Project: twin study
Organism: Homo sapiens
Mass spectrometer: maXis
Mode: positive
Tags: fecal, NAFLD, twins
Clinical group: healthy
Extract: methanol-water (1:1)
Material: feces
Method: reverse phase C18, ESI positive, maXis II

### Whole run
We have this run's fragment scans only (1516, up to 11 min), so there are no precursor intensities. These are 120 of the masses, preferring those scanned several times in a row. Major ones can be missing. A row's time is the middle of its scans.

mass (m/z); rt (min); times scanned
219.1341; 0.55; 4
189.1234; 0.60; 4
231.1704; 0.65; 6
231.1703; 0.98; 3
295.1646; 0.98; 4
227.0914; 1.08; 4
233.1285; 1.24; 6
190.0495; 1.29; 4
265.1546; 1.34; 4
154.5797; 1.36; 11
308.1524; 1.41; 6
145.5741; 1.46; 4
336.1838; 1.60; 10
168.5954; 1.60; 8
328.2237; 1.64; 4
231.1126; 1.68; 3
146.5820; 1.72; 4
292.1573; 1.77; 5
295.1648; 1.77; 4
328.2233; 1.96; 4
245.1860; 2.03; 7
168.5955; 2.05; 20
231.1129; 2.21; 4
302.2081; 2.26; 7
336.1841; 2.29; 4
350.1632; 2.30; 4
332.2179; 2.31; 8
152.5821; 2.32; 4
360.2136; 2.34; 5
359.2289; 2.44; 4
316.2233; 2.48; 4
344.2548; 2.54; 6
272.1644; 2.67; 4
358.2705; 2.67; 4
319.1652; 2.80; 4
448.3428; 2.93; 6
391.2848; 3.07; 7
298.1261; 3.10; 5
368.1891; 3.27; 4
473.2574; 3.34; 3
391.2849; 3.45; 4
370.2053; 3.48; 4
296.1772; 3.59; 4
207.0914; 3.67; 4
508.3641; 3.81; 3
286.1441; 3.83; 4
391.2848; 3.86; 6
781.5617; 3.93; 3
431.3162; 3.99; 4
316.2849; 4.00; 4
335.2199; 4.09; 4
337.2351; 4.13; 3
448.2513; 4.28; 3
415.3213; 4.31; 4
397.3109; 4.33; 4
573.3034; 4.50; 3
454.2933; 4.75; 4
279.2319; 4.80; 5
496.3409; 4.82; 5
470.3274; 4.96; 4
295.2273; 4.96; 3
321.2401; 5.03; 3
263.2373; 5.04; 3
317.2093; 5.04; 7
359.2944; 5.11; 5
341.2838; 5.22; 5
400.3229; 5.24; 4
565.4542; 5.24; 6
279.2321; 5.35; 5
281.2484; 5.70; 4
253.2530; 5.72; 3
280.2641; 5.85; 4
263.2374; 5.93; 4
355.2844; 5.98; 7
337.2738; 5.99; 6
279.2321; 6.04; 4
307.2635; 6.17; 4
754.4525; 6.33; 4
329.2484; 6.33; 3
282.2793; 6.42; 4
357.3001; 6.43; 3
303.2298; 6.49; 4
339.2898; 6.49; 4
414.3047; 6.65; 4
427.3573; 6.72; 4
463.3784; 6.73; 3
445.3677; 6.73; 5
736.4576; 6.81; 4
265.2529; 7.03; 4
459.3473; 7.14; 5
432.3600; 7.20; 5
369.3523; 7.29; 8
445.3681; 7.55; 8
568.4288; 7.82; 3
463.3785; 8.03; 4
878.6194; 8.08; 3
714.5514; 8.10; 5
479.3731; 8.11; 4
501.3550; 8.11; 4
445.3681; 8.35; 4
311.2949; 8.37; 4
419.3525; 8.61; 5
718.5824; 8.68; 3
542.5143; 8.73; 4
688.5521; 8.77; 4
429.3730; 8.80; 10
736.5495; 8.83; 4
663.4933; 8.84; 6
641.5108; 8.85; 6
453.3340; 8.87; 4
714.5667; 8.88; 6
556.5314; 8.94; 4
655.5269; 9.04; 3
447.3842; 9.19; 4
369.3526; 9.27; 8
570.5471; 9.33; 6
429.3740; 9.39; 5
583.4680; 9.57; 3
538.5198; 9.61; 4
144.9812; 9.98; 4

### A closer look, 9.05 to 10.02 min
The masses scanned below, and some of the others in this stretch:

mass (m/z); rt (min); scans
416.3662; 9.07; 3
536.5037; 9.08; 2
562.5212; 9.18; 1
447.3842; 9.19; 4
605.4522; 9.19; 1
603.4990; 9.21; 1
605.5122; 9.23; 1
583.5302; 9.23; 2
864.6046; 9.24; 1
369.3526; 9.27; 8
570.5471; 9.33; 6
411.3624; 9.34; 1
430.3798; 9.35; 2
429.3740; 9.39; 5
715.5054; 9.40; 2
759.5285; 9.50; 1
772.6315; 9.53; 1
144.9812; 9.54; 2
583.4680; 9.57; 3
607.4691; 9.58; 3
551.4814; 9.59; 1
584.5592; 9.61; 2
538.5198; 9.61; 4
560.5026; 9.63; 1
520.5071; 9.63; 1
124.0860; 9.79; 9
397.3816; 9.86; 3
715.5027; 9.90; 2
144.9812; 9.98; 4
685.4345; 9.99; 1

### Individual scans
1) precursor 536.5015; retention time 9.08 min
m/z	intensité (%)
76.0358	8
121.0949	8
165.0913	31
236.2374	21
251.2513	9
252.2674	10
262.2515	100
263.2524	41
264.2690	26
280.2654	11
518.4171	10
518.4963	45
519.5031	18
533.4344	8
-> C34H66NO3+; most likely C34H65NO3 as [M+H]+. No structure assigned. A better scan would help confirm this. Estimated probability 0.86.
Assigned peaks:
262.2515 C18H32N+
252.2674 C17H34N+
236.2374 C16H30N+
165.0913 C10H13O2+

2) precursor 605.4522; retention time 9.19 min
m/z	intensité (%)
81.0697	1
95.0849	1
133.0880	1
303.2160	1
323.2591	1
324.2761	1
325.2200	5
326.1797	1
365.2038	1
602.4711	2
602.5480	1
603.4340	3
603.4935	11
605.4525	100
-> Fragments with one fitting formula: 95.0849 C7H11+, 81.0697 C6H9+. No confident formula. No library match.

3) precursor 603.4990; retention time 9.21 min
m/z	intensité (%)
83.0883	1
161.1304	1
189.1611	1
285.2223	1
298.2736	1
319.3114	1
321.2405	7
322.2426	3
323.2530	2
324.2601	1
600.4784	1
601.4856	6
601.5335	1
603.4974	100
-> Best ion formula, uncertain: C38H67O5+.

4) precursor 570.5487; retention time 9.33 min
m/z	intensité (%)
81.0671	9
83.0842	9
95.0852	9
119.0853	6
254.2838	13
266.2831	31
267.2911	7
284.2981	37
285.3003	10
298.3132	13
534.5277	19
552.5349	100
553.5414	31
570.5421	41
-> Tentatively the lipid Cer 35:0;O3 (C35H71NO4, [M+H]+). Estimated probability 0.51.
Assigned peaks:
570.5421 precursor
552.5349 C35H70NO3+ (loss of H2O)
266.2831 C18H36N+
254.2838 C17H36N+
119.0853 C9H11+
95.0852 C7H11+

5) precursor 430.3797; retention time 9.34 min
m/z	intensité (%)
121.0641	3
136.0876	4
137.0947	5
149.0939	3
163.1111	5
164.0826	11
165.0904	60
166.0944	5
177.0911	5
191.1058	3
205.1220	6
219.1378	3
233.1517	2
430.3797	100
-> Fragments with one fitting formula: 163.1111 C11H15O+, 121.0641 C8H9O+. No confident formula. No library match.

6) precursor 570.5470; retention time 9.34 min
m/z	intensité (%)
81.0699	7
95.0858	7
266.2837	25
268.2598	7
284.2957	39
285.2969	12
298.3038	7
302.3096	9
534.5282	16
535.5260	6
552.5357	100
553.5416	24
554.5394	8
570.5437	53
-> Ion formula C35H72NO4+; adduct and structure open. A better scan would help confirm this.

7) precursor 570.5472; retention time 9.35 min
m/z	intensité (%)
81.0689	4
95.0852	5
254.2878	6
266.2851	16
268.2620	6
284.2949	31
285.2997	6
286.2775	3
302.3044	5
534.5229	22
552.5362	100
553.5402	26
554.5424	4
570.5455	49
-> Ion formula C35H72NO4+; adduct and structure open.

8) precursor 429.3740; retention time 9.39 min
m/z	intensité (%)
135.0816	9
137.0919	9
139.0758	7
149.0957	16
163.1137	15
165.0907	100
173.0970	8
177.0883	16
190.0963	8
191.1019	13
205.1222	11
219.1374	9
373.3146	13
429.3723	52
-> Best ion formula, uncertain: C29H49O2+. Estimated probability 0.53.
Assigned peaks:
429.3723 precursor
219.1374 C14H19O2+
205.1222 C13H17O2+
165.0907 C10H13O2+
149.0957 C10H13O+
139.0758 C8H11O2+

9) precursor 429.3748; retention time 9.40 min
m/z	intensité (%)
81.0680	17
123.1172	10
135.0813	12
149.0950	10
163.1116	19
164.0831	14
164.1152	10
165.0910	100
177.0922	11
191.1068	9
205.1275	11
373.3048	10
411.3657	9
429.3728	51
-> Ion formula C29H49O2+; adduct and structure open. A better scan would help confirm this. Estimated probability 0.92.
Assigned peaks:
429.3728 precursor
191.1068 C12H15O2+
165.0910 C10H13O2+
164.0831 C10H12O2+•
163.1116 C11H15O+
149.0950 C10H13O+
123.1172 C9H15+

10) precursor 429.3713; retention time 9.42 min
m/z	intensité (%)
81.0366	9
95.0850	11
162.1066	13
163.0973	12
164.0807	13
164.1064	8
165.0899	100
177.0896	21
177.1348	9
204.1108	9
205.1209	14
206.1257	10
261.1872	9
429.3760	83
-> Fragments with one fitting formula: 164.1064 C10H14NO+, 163.0973 C8H11N4+, 95.0850 C7H11+. No confident formula. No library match.

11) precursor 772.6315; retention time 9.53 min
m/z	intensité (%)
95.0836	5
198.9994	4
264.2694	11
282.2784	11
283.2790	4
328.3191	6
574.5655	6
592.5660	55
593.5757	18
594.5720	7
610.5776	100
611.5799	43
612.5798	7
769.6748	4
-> Ion formula C44H86NO9+; adduct and structure open.

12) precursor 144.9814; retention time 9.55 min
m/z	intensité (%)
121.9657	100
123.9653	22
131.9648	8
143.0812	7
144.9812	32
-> Likely inorganic or metal-containing ion. Estimated probability 0.80.

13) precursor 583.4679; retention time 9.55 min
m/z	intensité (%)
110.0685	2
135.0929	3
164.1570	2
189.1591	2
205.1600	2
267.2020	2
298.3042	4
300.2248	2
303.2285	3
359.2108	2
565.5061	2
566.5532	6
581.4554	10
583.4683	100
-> Best ion formula, uncertain: C36H64NaO4+. Another ion of the same compound would help confirm this.

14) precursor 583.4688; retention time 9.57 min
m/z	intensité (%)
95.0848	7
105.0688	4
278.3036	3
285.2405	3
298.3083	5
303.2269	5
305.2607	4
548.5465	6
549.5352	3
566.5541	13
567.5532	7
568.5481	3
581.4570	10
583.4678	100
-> Best ion formula, uncertain: C36H64NaO4+. Another ion of the same compound would help confirm this.

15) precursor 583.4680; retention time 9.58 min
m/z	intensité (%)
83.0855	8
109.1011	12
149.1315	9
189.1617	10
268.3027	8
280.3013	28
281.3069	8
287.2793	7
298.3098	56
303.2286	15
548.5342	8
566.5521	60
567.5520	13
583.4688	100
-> Fragments with one fitting formula: 149.1315 C11H17+, 109.1011 C8H13+, 83.0855 C6H11+. No confident formula. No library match.

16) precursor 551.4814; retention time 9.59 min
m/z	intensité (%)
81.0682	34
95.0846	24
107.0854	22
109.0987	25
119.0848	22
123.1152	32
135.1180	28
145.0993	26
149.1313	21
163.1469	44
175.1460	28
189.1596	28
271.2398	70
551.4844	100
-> Fragments with one fitting formula: 163.1469 C12H19+, 119.0848 C9H11+, 107.0854 C8H11+, 95.0846 C7H11+. No confident formula. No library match.

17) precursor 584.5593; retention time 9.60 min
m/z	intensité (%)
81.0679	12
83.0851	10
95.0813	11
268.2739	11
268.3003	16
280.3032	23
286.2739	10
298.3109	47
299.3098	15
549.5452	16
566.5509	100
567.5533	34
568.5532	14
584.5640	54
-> Fragments with one fitting formula: 83.0851 C6H11+. No confident formula. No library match.

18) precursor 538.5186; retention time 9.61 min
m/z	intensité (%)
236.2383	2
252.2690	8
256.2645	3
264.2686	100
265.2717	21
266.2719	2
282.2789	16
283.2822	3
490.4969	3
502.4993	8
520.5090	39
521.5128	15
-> ceramide; Cer 18:1;O2/16:0; C34H67NO3; [M+H]+.
Assigned peaks:
520.5090 C34H66NO2+ (loss of H2O)
282.2789 C18H36NO+
264.2686 C18H34N+

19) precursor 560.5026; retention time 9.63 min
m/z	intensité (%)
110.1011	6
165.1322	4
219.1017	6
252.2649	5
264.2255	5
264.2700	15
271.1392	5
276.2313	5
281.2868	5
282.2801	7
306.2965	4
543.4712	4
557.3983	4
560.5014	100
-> Elutes with scan 18, and the two masses fit one molecule, C34H67NO3, as [M+H]+ there and [M+Na]+ here. That would make the ion C34H67NNaO3+.

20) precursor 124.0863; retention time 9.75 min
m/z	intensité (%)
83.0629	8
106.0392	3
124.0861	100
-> Best ion formula, uncertain: C6H10N3+. A better scan would help confirm this.

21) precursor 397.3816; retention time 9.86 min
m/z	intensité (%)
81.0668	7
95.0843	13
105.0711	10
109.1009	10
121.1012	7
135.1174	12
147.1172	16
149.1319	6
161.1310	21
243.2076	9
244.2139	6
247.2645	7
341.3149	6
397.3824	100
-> Fragments with one fitting formula: 149.1319 C11H17+, 121.1012 C9H13+, 109.1009 C8H13+. No confident formula. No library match.

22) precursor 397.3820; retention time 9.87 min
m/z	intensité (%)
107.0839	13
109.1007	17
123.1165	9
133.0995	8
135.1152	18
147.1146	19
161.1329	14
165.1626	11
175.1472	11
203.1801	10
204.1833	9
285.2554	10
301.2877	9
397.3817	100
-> Best ion formula, uncertain: C29H49+.

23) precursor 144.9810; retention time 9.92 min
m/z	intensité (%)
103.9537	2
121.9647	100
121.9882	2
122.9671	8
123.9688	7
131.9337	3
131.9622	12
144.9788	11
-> Likely inorganic or metal-containing ion. Estimated probability 0.80.

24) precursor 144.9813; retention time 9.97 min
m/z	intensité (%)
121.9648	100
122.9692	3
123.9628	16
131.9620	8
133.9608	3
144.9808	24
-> Likely inorganic or metal-containing ion. Estimated probability 0.80.

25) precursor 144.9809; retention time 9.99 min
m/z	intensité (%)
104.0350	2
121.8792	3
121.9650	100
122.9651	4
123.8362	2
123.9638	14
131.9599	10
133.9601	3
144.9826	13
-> Likely inorganic or metal-containing ion. Estimated probability 0.80.

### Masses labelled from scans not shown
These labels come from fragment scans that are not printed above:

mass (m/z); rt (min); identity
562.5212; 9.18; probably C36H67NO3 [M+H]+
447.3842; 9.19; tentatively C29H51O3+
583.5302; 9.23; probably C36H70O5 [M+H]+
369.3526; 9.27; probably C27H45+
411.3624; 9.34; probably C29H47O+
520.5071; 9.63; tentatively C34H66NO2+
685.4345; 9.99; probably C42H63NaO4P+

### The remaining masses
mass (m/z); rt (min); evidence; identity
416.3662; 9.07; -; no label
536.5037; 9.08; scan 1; probably C34H65NO3 [M+H]+
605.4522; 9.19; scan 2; no label
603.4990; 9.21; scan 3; tentatively C38H67O5+
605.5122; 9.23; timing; probably [M+Na]+ of the molecule that gives 583.5302 (C36H70O5)
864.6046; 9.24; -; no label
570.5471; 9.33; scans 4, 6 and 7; tentatively Cer 35:0;O3, C35H71NO4 [M+H]+
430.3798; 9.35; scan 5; no label
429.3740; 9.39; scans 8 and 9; tentatively C29H49O2+
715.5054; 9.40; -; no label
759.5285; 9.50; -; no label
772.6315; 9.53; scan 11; probably C44H86NO9+
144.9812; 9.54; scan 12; probably an inorganic or metal-containing ion
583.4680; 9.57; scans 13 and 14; tentatively C36H64NaO4+
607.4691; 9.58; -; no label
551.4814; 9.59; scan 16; no label
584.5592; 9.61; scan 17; no label
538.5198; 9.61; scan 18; Cer 18:1;O2/16:0, C34H67NO3 [M+H]+
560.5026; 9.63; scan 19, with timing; probably [M+Na]+ of the molecule that gives 538.5198 (Cer 18:1;O2/16:0)
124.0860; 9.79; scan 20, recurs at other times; tentatively C6H10N3+ (perhaps background, or a peak's tail)
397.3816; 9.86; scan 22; tentatively C29H49+
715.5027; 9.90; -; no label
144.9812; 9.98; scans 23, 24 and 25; probably an inorganic or metal-containing ion

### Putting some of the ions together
- At 9.23 min, 2 masses probably come from one molecule, C36H70O5: 583.5302 [M+H]+ and 605.5122 [M+Na]+.
- At 9.61 min, 2 masses probably come from one molecule, Cer 18:1;O2/16:0 (C34H67NO3): 538.5198 [M+H]+ and 560.5026 [M+Na]+.